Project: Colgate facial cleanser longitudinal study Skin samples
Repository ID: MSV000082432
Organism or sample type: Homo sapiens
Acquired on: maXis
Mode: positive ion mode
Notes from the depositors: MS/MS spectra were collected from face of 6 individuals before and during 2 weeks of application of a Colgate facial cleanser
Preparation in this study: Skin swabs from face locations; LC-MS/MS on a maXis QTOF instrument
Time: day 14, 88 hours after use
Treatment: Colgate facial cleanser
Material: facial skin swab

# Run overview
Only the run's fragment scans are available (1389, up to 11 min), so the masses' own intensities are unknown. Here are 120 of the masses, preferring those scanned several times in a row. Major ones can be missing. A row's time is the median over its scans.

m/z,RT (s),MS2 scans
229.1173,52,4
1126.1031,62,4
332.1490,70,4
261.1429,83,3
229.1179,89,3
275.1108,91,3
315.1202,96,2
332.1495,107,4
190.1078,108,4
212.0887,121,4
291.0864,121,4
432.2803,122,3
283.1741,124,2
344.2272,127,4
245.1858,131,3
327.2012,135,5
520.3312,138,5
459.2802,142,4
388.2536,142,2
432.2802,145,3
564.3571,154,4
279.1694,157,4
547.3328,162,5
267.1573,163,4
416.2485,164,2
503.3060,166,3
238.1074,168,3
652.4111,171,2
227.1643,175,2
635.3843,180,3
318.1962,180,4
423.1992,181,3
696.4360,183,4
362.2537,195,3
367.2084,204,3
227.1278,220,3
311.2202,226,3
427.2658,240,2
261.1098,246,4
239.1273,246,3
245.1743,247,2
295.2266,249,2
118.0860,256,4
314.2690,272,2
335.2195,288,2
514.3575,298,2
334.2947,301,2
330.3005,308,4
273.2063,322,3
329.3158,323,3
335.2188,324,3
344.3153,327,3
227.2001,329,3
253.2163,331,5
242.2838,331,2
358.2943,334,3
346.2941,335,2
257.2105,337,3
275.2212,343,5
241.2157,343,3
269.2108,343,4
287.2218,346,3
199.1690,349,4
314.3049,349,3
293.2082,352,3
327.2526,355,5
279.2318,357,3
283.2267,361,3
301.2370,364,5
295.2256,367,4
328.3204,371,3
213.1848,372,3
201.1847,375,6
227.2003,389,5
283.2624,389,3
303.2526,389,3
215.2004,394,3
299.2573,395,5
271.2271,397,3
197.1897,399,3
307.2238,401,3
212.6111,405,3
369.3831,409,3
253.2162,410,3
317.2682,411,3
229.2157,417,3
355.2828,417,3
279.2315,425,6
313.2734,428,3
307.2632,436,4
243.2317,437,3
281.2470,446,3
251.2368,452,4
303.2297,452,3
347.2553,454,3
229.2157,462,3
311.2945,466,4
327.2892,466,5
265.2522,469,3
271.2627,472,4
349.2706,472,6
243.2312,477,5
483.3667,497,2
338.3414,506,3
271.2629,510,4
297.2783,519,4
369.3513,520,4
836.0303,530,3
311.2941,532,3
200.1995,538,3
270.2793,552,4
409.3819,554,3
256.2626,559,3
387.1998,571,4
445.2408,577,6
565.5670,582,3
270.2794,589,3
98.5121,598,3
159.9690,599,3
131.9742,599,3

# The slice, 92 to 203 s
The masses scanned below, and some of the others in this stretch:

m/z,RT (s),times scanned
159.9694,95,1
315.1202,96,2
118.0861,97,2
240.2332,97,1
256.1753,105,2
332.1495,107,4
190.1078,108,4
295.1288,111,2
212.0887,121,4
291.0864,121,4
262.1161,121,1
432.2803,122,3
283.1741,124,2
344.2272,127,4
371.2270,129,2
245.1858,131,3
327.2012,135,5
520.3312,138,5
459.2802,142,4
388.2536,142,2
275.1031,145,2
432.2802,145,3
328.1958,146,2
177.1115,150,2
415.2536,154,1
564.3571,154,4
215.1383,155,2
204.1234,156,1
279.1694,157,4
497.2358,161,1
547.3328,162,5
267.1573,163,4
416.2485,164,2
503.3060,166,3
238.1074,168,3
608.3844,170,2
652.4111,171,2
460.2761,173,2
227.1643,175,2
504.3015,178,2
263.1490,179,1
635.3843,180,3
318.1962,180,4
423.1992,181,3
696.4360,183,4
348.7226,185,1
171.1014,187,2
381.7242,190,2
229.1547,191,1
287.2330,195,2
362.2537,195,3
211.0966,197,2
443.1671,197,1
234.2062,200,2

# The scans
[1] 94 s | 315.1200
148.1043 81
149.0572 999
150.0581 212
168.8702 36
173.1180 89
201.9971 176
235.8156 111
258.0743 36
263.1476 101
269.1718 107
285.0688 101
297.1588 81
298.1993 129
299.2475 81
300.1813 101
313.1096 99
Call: Best ion formula, uncertain: C18H19O5+. A better scan would help confirm this. Much of the strong signal is not assigned to this ion.

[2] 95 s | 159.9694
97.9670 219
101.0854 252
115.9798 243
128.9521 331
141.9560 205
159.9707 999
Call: Reads as inorganic or metal-containing ion. (p = 0.80)

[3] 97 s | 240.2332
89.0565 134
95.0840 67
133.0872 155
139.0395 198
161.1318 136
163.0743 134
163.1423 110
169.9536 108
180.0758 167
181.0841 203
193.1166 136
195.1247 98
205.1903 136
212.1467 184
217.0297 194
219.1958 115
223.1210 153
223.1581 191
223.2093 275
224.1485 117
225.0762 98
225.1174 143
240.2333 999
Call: Best ion formula, uncertain: C15H30NO+. A better scan would help confirm this. Much of the strong signal is not assigned to this ion.

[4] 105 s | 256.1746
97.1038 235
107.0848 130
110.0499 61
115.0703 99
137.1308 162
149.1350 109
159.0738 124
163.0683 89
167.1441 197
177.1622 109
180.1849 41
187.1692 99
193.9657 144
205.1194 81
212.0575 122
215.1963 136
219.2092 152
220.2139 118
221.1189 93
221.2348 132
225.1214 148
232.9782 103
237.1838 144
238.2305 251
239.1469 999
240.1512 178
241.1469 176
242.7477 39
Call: Composition C10H26NO6+; not identified further. A better scan would help confirm this. Much of the strong signal is not assigned to this ion.

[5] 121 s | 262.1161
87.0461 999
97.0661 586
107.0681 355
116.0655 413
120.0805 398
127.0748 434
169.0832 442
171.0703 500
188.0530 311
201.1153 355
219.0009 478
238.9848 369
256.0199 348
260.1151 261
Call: Best ion formula, uncertain: C13H16N3O3+. A better scan would help confirm this.

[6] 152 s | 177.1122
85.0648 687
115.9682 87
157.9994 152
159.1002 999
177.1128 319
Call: Composition C8H17O4+; not identified further. Possibly formed in the source. (p = 0.99).
Annotated peaks: m/z 177.1128 C8H17O4+ (precursor); m/z 159.1002 C8H15O3+ (loss of H2O); m/z 85.0648 C5H9O+ (loss of C3H8O3)

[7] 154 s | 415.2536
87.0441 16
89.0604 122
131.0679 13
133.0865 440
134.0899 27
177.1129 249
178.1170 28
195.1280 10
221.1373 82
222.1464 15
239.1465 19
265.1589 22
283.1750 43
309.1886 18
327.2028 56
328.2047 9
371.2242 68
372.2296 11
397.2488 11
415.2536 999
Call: Composition C18H39O10+; not identified further. (p = 0.99). Likely class: Organooxygen compounds. Possibly formed in the source.
Annotated peaks: m/z 415.2536 C18H39O10+ (precursor); m/z 371.2242 C16H35O9+ (loss of C2H4O); m/z 327.2028 C14H31O8+ (loss of C4H8O2); m/z 309.1886 C14H29O7+; m/z 283.1750 C12H27O7+; m/z 239.1465 C10H23O6+; m/z 221.1373 C10H21O5+; m/z 177.1129 C8H17O4+; m/z 133.0865 C6H13O3+; m/z 89.0604 C4H9O2+

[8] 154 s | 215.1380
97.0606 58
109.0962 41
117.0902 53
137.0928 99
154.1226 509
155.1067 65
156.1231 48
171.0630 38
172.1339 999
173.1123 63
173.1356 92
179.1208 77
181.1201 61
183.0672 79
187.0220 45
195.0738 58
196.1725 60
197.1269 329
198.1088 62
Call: Ion C10H19N2O3+, likely [M+H]+ of C10H18N2O3; structure open. (p = 0.96).
Annotated peaks: m/z 197.1269 C10H17N2O2+ (loss of H2O); m/z 172.1339 C9H18NO2+ (loss of HNCO); m/z 155.1067 C9H15O2+ (loss of CH4N2O); m/z 154.1226 C9H16NO+ (loss of CH3NO2); m/z 137.0928 C4H13N2O3+ (loss of C6H6); m/z 117.0902 C6H13O2+ (loss of C4H6N2O)
Possible structures for C10H18N2O3 [M+H]+ (probability): 0.38 Dethiobiotin, CC1NC(=O)NC1CCCCCC(=O)O; 0.16 2-[1-[(carbamoylamino)methyl]cyclohexyl]acetic acid, NC(=O)NCC1(CC(=O)O)CCCCC1; 0.46 something else

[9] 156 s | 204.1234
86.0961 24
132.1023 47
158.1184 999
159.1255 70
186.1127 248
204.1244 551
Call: Composition C9H18NO4+; not identified further. (p = 0.92). Likely class: Carboxylic acids and derivatives.
Annotated peaks: m/z 204.1244 C9H18NO4+ (precursor); m/z 186.1127 C9H16NO3+ (loss of H2O); m/z 158.1184 C8H16NO2+ (loss of CH2O2); m/z 132.1023 C6H14NO2+ (loss of C3H4O2)

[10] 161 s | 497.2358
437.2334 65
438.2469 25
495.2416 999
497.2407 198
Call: Best ion formula, uncertain: C20H42KO11+. This ion alone may not settle the call. Much of the strong signal is not assigned to this ion.

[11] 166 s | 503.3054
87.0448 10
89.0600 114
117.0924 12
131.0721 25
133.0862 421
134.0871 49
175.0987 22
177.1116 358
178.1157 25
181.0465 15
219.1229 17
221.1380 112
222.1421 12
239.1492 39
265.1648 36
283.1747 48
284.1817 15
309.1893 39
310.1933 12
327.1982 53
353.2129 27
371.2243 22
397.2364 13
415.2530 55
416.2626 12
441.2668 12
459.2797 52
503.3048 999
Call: [M+H]+ of C22H46O12. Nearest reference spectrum undecaethylene glycol, OCCOCCOCCOCCOCCOCCOCCOCCOCCOCCOCCO; the fit is partial, so an isomer is as likely.
Annotated peaks: m/z 503.3048 C22H47O12+ (precursor); m/z 283.1747 C12H27O7+; m/z 265.1648 C12H25O6+; m/z 239.1492 C10H23O6+; m/z 221.1380 C10H21O5+; m/z 177.1116 C8H17O4+; m/z 133.0862 C6H13O3+; m/z 89.0600 C4H9O2+; m/z 87.0448 C4H7O2+

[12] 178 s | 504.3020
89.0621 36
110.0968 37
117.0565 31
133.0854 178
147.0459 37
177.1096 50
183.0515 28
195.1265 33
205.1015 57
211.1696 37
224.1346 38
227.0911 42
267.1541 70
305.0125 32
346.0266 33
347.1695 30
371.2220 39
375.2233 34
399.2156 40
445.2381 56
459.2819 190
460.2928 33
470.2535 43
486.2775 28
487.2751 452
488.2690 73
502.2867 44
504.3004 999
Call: Precursor loses NH3 to 487.2751, CH3NO to 459.2819. By mass alone: 110.0968 C7H12N+.

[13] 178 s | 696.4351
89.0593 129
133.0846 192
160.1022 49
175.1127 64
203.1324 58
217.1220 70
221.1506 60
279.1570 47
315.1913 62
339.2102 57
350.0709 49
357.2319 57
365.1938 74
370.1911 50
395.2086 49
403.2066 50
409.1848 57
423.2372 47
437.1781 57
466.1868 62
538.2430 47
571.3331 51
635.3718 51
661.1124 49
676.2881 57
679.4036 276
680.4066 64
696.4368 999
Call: Best ion formula, uncertain: C30H66NO16+. A better scan would help confirm this.

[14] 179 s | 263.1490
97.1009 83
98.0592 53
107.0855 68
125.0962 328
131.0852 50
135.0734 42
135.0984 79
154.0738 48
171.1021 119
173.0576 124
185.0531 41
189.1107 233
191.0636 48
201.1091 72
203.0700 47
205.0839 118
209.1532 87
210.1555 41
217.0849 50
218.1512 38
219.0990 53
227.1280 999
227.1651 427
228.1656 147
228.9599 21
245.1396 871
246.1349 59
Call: Ion C12H23O6+, likely [M+H]+ of C12H22O6; structure open. (p = 0.95). Likely class: Hydroxy acids and derivatives.
Annotated peaks: m/z 245.1396 C12H21O5+ (loss of H2O); m/z 227.1280 C12H19O4+ (loss of 2 H2O); m/z 189.1107 C9H17O4+ (loss of C3H6O2); m/z 171.1021 C9H15O3+ (loss of C3H8O3); m/z 131.0852 C10H11+; m/z 125.0962 C8H13O+; m/z 107.0855 C8H11+; m/z 97.1009 C7H13+

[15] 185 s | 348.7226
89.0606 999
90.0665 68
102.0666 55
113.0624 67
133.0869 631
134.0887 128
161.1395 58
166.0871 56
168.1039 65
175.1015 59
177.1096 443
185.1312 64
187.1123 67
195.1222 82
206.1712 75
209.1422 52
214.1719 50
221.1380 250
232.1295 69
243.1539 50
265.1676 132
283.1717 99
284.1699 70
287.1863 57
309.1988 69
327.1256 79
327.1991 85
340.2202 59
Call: By mass alone: 89.0606 C4H9O2+. Possible markers: 89.0606 (polyethylene glycol unit).

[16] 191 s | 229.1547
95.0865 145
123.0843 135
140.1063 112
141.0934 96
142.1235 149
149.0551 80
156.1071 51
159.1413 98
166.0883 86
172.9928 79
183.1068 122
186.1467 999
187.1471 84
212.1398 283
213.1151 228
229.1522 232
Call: By mass alone: 142.1235 C8H16NO+, 95.0865 C7H11+.

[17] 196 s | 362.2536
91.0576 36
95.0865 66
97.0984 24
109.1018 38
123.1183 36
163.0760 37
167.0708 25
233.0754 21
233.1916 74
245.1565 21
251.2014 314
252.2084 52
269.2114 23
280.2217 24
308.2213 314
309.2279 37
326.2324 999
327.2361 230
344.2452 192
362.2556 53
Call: Ion C18H36NO6+, likely [M+H]+ of C18H35NO6; structure open. (p = 0.97). Likely class: Carboxylic acids and derivatives.
Annotated peaks: m/z 362.2556 C18H36NO6+ (precursor); m/z 344.2452 C18H34NO5+ (loss of H2O); m/z 326.2324 C18H32NO4+ (loss of 2 H2O); m/z 308.2213 C18H30NO3+ (loss of 3 H2O); m/z 251.2014 C16H27O2+; m/z 95.0865 C7H11+
Possible structures for C18H35NO6 [M+H]+ (probability): 0.17 O=C(O)CNC(=O)CCCCCCCC(O)C(O)CCCCCCO (in silico); 0.83 something else

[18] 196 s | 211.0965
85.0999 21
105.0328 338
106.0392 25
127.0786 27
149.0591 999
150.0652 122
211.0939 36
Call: Likely 2-(2-Hydroxyethoxy)ethyl benzoate, O=C(OCCOCCO)c1ccccc1 (C11H14O4, [M+H]+). (p = 0.76). Likely class: Benzene and substituted derivatives.
Annotated peaks: m/z 211.0939 C11H15O4+ (precursor); m/z 149.0591 C9H9O2+ (*CCOC(=O)c1ccccc1); m/z 105.0328 C7H5O+ benzoyl
Possible structures for C11H14O4 [M+H]+ (probability): 0.76 2-(2-Hydroxyethoxy)ethyl benzoate, O=C(OCCOCCO)c1ccccc1; 0.24 something else

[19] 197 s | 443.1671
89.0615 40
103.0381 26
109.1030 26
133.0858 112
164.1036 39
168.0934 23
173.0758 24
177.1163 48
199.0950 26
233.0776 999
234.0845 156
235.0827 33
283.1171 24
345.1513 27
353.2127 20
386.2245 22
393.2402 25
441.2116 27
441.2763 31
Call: Comes out with scan 18, and the two masses fit one molecule, C11H14O4, as [M+H]+ there and [2M+Na]+ here. The ion is then C22H28NaO8+.
Annotated peaks: m/z 233.0776 C11H14NaO4+; m/z 133.0858 C6H13O3+

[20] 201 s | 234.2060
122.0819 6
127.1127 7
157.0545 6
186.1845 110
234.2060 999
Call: Composition C12H28NO3+; not identified further. (p = 0.93).
Annotated peaks: m/z 234.2060 C12H28NO3+ (precursor); m/z 186.1845 C11H24NO+ (loss of CH4O2); m/z 127.1127 C8H15O+; m/z 122.0819 C4H12NO3+
Possible structures (probability): 0.15 N,N-bis(2-hydroxyethyl)octan-1-amine oxide, CCCCCCCC[N+]([O-])(CCO)CCO as [M+H]+; 0.03 hexyl-hydroxy-(4-hydroxybutyl)-(2-hydroxyethyl)azanium, CCCCCC[N+](O)(CCO)CCCCO as [M]+; 0.82 something else

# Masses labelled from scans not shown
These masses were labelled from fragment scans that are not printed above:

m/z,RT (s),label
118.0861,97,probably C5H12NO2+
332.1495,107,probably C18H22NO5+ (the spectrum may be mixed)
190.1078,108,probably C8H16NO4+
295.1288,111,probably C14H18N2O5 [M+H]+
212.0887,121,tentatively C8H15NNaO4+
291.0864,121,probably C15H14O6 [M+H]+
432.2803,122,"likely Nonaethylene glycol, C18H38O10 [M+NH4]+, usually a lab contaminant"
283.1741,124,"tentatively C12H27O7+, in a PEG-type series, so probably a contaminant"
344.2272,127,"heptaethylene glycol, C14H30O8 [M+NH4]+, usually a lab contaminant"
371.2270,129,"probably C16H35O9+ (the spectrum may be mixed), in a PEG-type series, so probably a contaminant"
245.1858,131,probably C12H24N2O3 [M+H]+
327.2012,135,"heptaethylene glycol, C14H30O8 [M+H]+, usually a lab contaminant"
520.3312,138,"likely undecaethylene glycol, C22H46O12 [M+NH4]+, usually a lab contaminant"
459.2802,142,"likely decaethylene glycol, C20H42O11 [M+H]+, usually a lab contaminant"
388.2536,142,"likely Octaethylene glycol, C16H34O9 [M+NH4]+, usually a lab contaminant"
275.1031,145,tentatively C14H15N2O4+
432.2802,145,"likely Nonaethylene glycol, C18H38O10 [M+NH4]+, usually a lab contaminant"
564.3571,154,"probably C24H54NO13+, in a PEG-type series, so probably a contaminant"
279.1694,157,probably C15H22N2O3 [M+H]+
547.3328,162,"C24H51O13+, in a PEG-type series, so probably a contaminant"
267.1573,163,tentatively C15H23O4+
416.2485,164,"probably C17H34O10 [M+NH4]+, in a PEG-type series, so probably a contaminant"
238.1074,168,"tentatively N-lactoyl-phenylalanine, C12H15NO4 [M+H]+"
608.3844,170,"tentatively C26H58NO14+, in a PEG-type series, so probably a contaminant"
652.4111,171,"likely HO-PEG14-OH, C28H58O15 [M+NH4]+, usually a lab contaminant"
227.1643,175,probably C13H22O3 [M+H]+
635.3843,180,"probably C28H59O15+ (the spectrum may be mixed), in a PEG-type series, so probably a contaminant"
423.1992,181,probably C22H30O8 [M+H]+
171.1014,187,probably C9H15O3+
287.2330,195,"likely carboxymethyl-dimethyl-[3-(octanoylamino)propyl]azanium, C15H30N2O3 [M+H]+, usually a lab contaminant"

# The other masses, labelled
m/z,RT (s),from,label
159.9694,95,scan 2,probably an inorganic or metal-containing ion
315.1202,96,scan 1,tentatively C18H19O5+ (the spectrum may be mixed)
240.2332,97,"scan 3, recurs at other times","tentatively C15H30NO+ (the spectrum may be mixed) (perhaps background, or a peak's tail)"
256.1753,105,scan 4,probably C10H26NO6+ (the spectrum may be mixed)
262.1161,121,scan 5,tentatively C13H16N3O3+
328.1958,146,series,"likely an ethoxylated polymer, one of a series 44.026 Da apart in neutral mass"
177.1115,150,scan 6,C8H17O4+
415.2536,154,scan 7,"C18H39O10+, in a PEG-type series, so probably a contaminant"
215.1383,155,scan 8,probably C10H18N2O3 [M+H]+
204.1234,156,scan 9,C9H18NO4+
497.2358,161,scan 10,tentatively C20H42KO11+ (the spectrum may be mixed)
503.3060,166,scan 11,"tentatively undecaethylene glycol or an isomer, C22H46O12 [M+H]+, usually a lab contaminant"
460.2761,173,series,"likely an ethoxylated polymer, one of a series 44.026 Da apart in neutral mass"
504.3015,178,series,"likely an ethoxylated polymer, one of a series 44.026 Da apart in neutral mass"
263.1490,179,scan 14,probably C12H22O6 [M+H]+
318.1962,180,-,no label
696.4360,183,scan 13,"tentatively C30H66NO16+, in a PEG-type series, so probably a contaminant"
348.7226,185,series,"likely an ethoxylated polymer, one of a series 44.026 Da apart in neutral mass"
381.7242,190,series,"likely an ethoxylated polymer, one of a series 44.026 Da apart in neutral mass"
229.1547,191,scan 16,no label
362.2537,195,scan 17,probably C18H35NO6 [M+H]+
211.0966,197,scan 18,"likely 2-(2-Hydroxyethoxy)ethyl benzoate, C11H14O4 [M+H]+, usually a lab contaminant"
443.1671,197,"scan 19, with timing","probably [2M+Na]+ of the molecule that gives 211.0966 (likely 2-(2-Hydroxyethoxy)ethyl benzoate), usually a lab contaminant"
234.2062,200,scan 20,C12H28NO3+

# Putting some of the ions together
- At 197 s, 2 masses probably come from one molecule, likely 2-(2-Hydroxyethoxy)ethyl benzoate (C11H14O4), usually a lab contaminant: 211.0966 [M+H]+ and 443.1671 [2M+Na]+.